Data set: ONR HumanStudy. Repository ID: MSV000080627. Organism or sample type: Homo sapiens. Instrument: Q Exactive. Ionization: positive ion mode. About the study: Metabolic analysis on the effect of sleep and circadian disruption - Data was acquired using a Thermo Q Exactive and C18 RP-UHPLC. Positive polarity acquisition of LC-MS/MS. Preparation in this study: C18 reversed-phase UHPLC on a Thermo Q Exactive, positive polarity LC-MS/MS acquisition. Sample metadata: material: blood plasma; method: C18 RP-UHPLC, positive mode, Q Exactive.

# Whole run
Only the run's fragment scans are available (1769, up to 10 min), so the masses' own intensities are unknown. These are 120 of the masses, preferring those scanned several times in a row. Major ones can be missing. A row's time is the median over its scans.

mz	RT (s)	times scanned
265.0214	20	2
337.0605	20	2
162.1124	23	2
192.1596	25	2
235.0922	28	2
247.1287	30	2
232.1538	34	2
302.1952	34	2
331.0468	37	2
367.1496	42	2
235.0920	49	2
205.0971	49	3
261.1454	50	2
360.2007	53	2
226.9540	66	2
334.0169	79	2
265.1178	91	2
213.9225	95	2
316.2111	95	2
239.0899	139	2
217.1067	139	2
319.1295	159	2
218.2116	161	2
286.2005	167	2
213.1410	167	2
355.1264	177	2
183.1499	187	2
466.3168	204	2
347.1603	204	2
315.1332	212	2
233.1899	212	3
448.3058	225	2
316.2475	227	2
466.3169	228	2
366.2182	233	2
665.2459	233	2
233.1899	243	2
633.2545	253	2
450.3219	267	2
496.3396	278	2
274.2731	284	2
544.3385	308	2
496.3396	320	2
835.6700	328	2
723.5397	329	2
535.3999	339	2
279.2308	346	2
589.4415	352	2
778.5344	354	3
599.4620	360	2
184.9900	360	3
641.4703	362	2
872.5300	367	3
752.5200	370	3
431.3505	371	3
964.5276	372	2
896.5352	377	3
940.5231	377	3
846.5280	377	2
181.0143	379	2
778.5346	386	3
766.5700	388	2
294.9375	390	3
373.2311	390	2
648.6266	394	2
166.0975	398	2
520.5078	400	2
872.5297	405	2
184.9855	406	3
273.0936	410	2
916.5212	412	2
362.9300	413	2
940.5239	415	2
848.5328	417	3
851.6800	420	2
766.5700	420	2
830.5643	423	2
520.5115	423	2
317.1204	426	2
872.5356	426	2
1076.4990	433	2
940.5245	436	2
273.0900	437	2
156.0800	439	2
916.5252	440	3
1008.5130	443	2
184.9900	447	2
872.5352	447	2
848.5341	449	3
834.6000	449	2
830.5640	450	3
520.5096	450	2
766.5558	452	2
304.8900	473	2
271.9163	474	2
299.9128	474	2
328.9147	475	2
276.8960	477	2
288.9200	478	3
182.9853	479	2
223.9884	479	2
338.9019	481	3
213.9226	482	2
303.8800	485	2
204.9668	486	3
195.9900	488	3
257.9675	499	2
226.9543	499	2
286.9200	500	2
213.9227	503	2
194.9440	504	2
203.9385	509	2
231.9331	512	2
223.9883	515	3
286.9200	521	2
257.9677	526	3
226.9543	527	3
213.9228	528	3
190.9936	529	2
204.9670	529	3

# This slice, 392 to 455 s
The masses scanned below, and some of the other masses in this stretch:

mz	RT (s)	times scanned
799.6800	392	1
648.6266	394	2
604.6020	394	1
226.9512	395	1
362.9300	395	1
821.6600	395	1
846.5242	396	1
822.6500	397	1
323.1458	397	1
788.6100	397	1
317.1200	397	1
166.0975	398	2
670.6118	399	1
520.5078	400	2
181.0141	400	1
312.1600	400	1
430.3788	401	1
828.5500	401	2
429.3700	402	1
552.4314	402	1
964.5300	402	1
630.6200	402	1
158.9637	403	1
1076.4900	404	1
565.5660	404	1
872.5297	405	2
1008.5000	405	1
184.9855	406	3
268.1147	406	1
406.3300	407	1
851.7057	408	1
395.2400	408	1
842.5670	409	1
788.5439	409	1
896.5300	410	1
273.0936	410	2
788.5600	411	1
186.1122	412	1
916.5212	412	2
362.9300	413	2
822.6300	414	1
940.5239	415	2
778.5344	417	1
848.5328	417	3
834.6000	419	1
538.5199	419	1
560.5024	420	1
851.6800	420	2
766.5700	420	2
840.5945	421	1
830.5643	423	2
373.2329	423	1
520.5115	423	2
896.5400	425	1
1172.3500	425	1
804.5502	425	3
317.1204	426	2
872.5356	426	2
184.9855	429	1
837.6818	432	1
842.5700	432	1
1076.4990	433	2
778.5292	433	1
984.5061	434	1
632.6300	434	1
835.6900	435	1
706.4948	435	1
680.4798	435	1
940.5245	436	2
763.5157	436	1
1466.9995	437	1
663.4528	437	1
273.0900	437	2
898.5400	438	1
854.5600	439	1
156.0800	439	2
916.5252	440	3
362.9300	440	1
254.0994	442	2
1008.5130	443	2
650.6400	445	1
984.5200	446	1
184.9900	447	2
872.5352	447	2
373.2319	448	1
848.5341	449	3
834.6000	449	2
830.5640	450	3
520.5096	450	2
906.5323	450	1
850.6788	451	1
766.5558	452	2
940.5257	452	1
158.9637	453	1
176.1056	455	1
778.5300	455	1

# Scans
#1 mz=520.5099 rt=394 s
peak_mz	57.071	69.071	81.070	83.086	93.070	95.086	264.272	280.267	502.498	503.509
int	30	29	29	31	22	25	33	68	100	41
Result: Precursor loses H2O to 502.498. Low-mass fragments fit 95.086 C7H11+, 93.070 C7H9+, 83.086 C6H11+, 81.070 C6H9+, 69.071 C5H9+, 57.071 C4H9+.

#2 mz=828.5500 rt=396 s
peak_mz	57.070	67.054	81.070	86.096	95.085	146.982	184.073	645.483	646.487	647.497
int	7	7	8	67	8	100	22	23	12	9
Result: Likely formula C46H80NO8P ([M+Na]+, ion C46H80NNaO8P+). Estimated probability 0.83.
Peaks:
m/z 146.982 C2H5NaO4P+
m/z 95.085 C7H11+
m/z 86.096 C5H12N+
m/z 81.070 C6H9+
m/z 67.054 C5H7+
m/z 57.070 C4H9+

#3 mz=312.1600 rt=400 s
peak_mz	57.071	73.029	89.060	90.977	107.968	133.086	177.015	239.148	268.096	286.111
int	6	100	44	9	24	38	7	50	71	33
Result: Low-mass fragments fit 89.060 C4H9O2+, 73.029 C3H5O2+, 57.071 C4H9+. Often a marker: 89.060 (polyethylene glycol unit); isomers are possible.

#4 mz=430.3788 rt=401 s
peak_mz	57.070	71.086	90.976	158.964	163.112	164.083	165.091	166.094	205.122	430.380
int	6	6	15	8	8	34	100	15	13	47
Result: Ion formula probably C29H49O2+. The selected precursor is its M+1 isotope peak. Estimated probability 0.70.

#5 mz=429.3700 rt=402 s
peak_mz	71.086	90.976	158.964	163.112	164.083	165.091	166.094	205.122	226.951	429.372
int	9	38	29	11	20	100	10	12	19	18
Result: Likely formula C29H48O2 ([M+H]+, ion C29H49O2+). Estimated probability 0.77.
Structure candidates, most likely first:
Cc1c(C)c2c(c(C)c1O)CCC(C)(C=CCC(C)CCCC(C)CCCC(C)C)O2 as [M+H]+ 0.13
Cc1c(C)c2c(c(C)c1O)CCC(C)(CCCC(C)CCCC(C)CCCC(C)(C)O)O2 as [M+H-H2O]+ 0.07
13-hydroxy-alpha-tocopherol, Cc1c(C)c2c(c(C)c1O)CCC(C)(CCCC(C)CCCC(C)CCCC(C)CO)O2 as [M+H-H2O]+ 0.04
not listed 0.76
Peaks:
m/z 429.372 C29H49O2+ (precursor)
m/z 205.122 C13H17O2+
m/z 165.091 C10H13O2+
m/z 164.083 C10H12O2+•
m/z 163.112 C11H15O+
m/z 71.086 C5H11+

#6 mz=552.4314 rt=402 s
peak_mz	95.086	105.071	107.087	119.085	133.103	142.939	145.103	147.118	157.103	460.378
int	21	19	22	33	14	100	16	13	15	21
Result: Low-mass fragments fit 119.085 C9H11+, 95.086 C7H11+.

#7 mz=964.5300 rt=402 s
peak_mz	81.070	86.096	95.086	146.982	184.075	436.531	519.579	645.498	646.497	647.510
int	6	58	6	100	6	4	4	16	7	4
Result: Low-mass fragments fit 95.086 C7H11+, 86.096 C5H12N+, 81.070 C6H9+.

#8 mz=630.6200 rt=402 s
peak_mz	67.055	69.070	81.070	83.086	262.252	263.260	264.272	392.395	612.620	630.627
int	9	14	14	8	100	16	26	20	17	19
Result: Likely formula C42H81NO3 ([M+H-H2O]+, ion C42H80NO2+). Estimated probability 0.89.
Peaks:
m/z 262.252 C18H32N+
m/z 83.086 C6H11+
m/z 81.070 C6H9+
m/z 69.070 C5H9+
m/z 67.055 C5H7+

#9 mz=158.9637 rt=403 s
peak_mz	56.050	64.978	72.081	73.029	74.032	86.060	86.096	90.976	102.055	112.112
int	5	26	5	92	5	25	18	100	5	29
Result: Unassigned.

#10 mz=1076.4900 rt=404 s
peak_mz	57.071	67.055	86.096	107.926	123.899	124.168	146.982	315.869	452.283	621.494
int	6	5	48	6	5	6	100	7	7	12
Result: Low-mass fragments fit 86.096 C5H12N+, 67.055 C5H7+, 57.071 C4H9+. Often a marker: 86.096 (leucine or isoleucine immonium); isomers are possible.

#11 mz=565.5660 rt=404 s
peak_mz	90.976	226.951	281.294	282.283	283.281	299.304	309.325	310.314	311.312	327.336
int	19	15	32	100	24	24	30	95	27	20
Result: Ion formula probably C36H73N2O2+. The call may need more than this one scan. Some main peaks are unassigned, so the spectrum may be mixed.

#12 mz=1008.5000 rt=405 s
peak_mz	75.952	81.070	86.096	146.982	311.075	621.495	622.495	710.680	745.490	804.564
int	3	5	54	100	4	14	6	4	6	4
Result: Low-mass fragments fit 86.096 C5H12N+, 81.070 C6H9+. Often a marker: 86.096 (leucine or isoleucine immonium); isomers are possible.

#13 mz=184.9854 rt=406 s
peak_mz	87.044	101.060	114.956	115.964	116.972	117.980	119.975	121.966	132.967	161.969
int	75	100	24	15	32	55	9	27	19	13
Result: Likely inorganic or metal-containing ion. Estimated probability 0.80.

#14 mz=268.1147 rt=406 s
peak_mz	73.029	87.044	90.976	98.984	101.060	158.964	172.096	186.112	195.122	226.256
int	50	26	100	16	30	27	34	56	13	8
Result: Low-mass fragments fit 87.044 C4H7O2+, 73.029 C3H5O2+.

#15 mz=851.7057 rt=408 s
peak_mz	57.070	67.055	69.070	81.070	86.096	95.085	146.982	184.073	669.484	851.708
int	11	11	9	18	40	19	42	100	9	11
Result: Low-mass fragments fit 95.085 C7H11+, 86.096 C5H12N+, 81.070 C6H9+, 69.070 C5H9+, 67.055 C5H7+, 57.070 C4H9+.

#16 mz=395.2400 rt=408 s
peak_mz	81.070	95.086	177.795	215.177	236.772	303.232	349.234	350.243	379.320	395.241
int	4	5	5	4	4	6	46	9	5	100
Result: Ion formula probably C20H36NaO6+. Estimated probability 0.67.
Peaks:
m/z 395.241 C20H36NaO6+ (precursor)
m/z 349.234 C19H34NaO4+ loss of CH2O2
m/z 303.232 C20H31O2+
m/z 95.086 C7H11+
m/z 81.070 C6H9+

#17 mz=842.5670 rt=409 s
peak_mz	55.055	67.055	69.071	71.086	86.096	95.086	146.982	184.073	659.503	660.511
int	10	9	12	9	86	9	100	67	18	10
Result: Likely formula C47H82NO8P ([M+Na]+, ion C47H82NNaO8P+). Estimated probability 0.82. Class: Glycerophospholipids.
Peaks:
m/z 146.982 C2H5NaO4P+
m/z 95.086 C7H11+
m/z 86.096 C5H12N+
m/z 71.086 C5H11+
m/z 69.071 C5H9+
m/z 67.055 C5H7+
m/z 55.055 C4H7+

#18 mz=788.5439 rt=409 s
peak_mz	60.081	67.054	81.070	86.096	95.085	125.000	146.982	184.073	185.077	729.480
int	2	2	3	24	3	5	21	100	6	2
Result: Likely the lipid PS 36:2 (C42H78NO10P, [M+H]+). Estimated probability 0.84.
Peaks:
m/z 184.073 C5H15NO4P+
m/z 125.000 C2H6O4P+
m/z 86.096 C5H12N+

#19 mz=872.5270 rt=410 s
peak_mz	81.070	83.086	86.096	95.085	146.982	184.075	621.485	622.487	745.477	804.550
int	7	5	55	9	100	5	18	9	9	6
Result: Low-mass fragments fit 95.085 C7H11+, 86.096 C5H12N+, 83.086 C6H11+, 81.070 C6H9+.

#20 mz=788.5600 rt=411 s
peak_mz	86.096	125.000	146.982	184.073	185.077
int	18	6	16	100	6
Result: Ion formula probably C44H80NNaO7P+. Estimated probability 0.89.
Peaks:
m/z 146.982 C2H5NaO4P+
m/z 86.096 C5H12N+

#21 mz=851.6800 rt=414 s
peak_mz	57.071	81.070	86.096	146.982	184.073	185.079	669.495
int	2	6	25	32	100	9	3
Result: Low-mass fragments fit 86.096 C5H12N+, 81.070 C6H9+.

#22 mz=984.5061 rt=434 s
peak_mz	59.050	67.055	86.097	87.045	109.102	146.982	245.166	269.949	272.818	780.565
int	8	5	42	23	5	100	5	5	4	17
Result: Low-mass fragments fit 87.045 C4H7O2+, 86.097 C5H12N+, 59.050 C3H7O+. Often a marker: 86.097 (leucine or isoleucine immonium); isomers are possible.

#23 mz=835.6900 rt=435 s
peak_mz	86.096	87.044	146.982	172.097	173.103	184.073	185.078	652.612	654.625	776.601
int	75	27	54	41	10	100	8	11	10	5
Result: Likely formula C46H92NO8P ([M+NH4]+, ion C46H96N2O8P+). Estimated probability 0.76. Class: Glycerophospholipids.
Peaks:
m/z 184.073 C5H15NO4P+
m/z 172.097 C8H14NO3+
m/z 87.044 C4H7O2+
m/z 86.096 C5H12N+

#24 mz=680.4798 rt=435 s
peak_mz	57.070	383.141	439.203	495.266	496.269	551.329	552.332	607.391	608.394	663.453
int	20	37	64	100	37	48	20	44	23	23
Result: Likely Tris(2,4-di-tert-butylphenyl)phosphate, CC(C)(C)c1ccc(OP(=O)(Oc2ccc(C(C)(C)C)cc2C(C)(C)C)Oc2ccc(C(C)(C)C)cc2C(C)(C)C)c(C(C)(C)C)c1 (C42H63O4P, [M+NH4]+). Estimated probability 0.86.
Structure candidates for C42H63O4P [M+NH4]+, most likely first:
Tris(2,4-di-tert-butylphenyl)phosphate, CC(C)(C)c1ccc(OP(=O)(Oc2ccc(C(C)(C)C)cc2C(C)(C)C)Oc2ccc(C(C)(C)C)cc2C(C)(C)C)c(C(C)(C)C)c1 0.86
not listed 0.14
Peaks:
m/z 663.453 C42H64O4P+ loss of NH3
m/z 607.391 C38H56O4P+ loss of C4H11N
m/z 551.329 C34H48O4P+
m/z 495.266 C30H40O4P+
m/z 439.203 C26H32O4P+
m/z 383.141 C22H24O4P+
m/z 57.070 C4H9+

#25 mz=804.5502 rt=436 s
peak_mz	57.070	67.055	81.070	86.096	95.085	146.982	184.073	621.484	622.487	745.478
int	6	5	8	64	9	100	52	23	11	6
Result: Likely formula C44H80NO8P ([M+Na]+, ion C44H80NNaO8P+). Estimated probability 0.76.
Peaks:
m/z 745.478 C41H71NaO8P+ loss of C3H9N
m/z 146.982 C2H5NaO4P+
m/z 95.085 C7H11+
m/z 86.096 C5H12N+
m/z 81.070 C6H9+
m/z 67.055 C5H7+
m/z 57.070 C4H9+

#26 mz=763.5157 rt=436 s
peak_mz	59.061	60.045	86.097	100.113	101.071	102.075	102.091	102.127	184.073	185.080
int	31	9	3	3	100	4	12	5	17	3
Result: Low-mass fragments fit 101.071 C4H9N2O+, 60.045 C2H6NO+, 59.061 C2H7N2+.

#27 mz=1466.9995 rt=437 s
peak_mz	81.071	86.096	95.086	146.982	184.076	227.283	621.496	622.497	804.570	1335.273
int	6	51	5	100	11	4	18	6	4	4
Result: Low-mass fragments fit 95.086 C7H11+, 86.096 C5H12N+, 81.071 C6H9+.

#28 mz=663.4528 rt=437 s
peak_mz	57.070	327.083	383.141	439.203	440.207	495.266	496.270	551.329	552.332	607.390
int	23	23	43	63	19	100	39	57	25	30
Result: Appears at about the same time as scan 24, and together they fit one molecule, C42H63O4P, as [M+NH4]+ there and [M+H]+ here. Neutral formula C42H63O4P ([M+H]+); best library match Tris(2,4-di-tert-butylphenyl)phosphate, SMILES CC(C)(C)c1ccc(OP(=O)(Oc2ccc(C(C)(C)C)cc2C(C)(C)C)Oc2ccc(C(C)(C)C)cc2C(C)(C)C)c(C(C)(C)C)c1.
Peaks:
m/z 607.390 C38H56O4P+ loss of C4H8
m/z 551.329 C34H48O4P+
m/z 495.266 C30H40O4P+
m/z 439.203 C26H32O4P+
m/z 383.141 C22H24O4P+

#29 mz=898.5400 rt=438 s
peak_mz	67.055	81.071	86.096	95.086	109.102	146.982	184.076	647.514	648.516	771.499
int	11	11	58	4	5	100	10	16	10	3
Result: Low-mass fragments fit 109.102 C8H13+, 86.096 C5H12N+, 81.071 C6H9+, 67.055 C5H7+.

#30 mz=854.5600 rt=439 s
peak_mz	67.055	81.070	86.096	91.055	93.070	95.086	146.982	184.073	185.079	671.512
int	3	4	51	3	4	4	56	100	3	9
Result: Ion formula probably C48H82NNaO8P+. Estimated probability 0.64.
Peaks:
m/z 146.982 C2H5NaO4P+
m/z 86.096 C5H12N+

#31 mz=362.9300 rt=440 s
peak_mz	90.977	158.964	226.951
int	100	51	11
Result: Likely salt cluster ion. Estimated probability 0.97.

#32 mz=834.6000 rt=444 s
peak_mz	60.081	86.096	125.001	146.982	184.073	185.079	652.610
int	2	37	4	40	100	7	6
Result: Ion formula probably C46H86NNaO8P+. Estimated probability 0.63. Class: Glycerophospholipids.
Peaks:
m/z 146.982 C2H5NaO4P+
m/z 86.096 C5H12N+

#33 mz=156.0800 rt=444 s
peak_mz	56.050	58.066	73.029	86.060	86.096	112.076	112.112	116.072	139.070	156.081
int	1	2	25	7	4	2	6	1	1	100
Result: Unknown.

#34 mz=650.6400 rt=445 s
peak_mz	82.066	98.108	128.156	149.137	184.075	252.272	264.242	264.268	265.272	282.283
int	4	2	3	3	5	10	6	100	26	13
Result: Ion formula probably C42H84NO3+. A better scan would help confirm this. Estimated probability 0.63.
Peaks:
m/z 264.268 C18H34N+
m/z 82.066 C5H8N+

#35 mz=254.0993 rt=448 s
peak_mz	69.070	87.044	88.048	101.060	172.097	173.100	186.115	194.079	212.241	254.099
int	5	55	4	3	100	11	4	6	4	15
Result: Tentatively 2-[acetyl(2-acetyloxyethyl)amino]ethyl acetate, CC(=O)OCCN(CCOC(C)=O)C(C)=O (C10H17NO5, [M+Na]+). Estimated probability 0.65. Class: Carboxylic acids and derivatives.
Structure candidates for C10H17NO5 [M+Na]+, most likely first:
2-[acetyl(2-acetyloxyethyl)amino]ethyl acetate, CC(=O)OCCN(CCOC(C)=O)C(C)=O 0.65
not listed 0.35
Peaks:
m/z 254.099 C10H17NNaO5+ (precursor)
m/z 194.079 C8H13NNaO3+ loss of C2H4O2
m/z 172.097 C8H14NO3+ loss of C2H3NaO2
m/z 87.044 C4H7O2+
m/z 69.070 C5H9+

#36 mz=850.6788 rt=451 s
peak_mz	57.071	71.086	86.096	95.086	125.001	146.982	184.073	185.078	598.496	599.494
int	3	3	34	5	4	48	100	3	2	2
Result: Ion formula probably C47H94N3NaO6P+. This ion alone may not settle the call. Estimated probability 0.80.
Peaks:
m/z 146.982 C2H5NaO4P+
m/z 95.086 C7H11+
m/z 86.096 C5H12N+

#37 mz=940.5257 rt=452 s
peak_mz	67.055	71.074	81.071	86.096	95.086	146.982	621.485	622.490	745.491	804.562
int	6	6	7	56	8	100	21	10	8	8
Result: Low-mass fragments fit 95.086 C7H11+, 86.096 C5H12N+, 81.071 C6H9+, 67.055 C5H7+.

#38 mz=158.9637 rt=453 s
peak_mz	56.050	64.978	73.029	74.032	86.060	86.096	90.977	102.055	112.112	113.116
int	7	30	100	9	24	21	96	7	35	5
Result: Unassigned.

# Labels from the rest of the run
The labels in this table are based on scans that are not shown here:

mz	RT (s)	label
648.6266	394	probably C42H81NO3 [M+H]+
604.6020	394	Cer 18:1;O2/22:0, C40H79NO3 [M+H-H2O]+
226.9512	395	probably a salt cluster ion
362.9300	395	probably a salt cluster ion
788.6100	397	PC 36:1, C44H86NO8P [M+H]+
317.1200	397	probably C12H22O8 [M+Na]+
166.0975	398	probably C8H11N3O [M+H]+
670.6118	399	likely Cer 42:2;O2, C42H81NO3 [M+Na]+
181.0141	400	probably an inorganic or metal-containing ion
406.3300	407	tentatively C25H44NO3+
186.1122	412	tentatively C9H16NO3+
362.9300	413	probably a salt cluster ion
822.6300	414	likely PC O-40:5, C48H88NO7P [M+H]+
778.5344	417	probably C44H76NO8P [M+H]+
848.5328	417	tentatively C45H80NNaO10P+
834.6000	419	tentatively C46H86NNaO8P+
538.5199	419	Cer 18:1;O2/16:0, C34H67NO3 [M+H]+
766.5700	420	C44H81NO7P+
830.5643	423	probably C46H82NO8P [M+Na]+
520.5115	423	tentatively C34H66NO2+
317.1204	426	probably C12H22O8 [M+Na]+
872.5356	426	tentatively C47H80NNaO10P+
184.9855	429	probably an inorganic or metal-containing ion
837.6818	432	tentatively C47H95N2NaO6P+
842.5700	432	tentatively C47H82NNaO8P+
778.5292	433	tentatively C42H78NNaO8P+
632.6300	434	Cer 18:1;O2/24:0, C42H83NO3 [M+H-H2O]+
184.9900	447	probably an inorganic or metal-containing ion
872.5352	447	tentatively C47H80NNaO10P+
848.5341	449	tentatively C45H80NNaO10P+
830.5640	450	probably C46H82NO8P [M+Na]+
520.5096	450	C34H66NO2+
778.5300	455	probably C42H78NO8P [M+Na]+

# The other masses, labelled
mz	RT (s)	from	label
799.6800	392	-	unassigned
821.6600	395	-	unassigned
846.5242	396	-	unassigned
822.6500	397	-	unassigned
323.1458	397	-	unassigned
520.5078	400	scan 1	unassigned
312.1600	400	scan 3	unassigned
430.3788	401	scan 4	perhaps an isotope peak of C29H49O2+
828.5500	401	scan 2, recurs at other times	probably C46H80NO8P [M+Na]+ (perhaps background, or a peak's tail)
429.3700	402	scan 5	probably C29H48O2 [M+H]+
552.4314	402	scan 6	unassigned
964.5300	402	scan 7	unassigned
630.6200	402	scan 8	probably C42H81NO3 [M+H-H2O]+
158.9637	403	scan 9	unassigned
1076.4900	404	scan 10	unassigned
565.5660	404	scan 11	tentatively C36H73N2O2+ (the spectrum may be mixed)
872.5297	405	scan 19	unassigned
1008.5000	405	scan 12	unassigned
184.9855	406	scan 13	probably an inorganic or metal-containing ion
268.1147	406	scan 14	unassigned
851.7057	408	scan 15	unassigned
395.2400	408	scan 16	tentatively C20H36NaO6+
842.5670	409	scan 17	probably C47H82NO8P [M+Na]+
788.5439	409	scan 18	likely PS 36:2, C42H78NO10P [M+H]+
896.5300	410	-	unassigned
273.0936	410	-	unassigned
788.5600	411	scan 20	tentatively C44H80NNaO7P+
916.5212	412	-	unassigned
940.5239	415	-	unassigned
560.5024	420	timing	probably [M+Na]+ of the molecule that gives 538.5199 (Cer 18:1;O2/16:0)
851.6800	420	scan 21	unassigned
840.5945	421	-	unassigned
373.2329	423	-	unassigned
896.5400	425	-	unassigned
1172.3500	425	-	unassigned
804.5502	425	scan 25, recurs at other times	probably C44H80NO8P [M+Na]+ (perhaps background, or a peak's tail)
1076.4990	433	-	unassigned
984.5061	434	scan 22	unassigned
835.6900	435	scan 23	probably C46H92NO8P [M+NH4]+
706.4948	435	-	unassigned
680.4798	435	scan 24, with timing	probably [M+NH4]+ of the molecule that gives 663.4528 (putatively Tris(2,4-di-tert-butylphenyl)phosphate), usually a lab contaminant
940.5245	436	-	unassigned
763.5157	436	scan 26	unassigned
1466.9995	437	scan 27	unassigned
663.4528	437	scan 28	putatively Tris(2,4-di-tert-butylphenyl)phosphate, C42H63O4P [M+H]+, usually a lab contaminant
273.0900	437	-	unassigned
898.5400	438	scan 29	unassigned
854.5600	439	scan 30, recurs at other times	tentatively C48H82NNaO8P+ (perhaps background, or a peak's tail)
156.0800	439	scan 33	unassigned
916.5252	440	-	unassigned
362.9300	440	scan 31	probably a salt cluster ion
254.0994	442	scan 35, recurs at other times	tentatively 2-[acetyl(2-acetyloxyethyl)amino]ethyl acetate, C10H17NO5 [M+Na]+, usually a lab contaminant (perhaps background, or a peak's tail)
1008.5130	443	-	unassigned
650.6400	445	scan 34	tentatively C42H84NO3+
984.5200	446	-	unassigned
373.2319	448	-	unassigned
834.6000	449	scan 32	tentatively C46H86NNaO8P+
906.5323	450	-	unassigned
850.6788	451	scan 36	tentatively C47H94N3NaO6P+
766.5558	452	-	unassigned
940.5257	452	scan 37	unassigned
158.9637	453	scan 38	unassigned
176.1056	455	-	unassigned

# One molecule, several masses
- At 419 s, 2 masses probably come from one molecule, Cer 18:1;O2/16:0 (C34H67NO3): 538.5199 [M+H]+ and 560.5024 [M+Na]+.
- At 437 s, 2 masses probably come from one molecule, putatively Tris(2,4-di-tert-butylphenyl)phosphate (C42H63O4P), usually a lab contaminant: 663.4528 [M+H]+ and 680.4798 [M+NH4]+.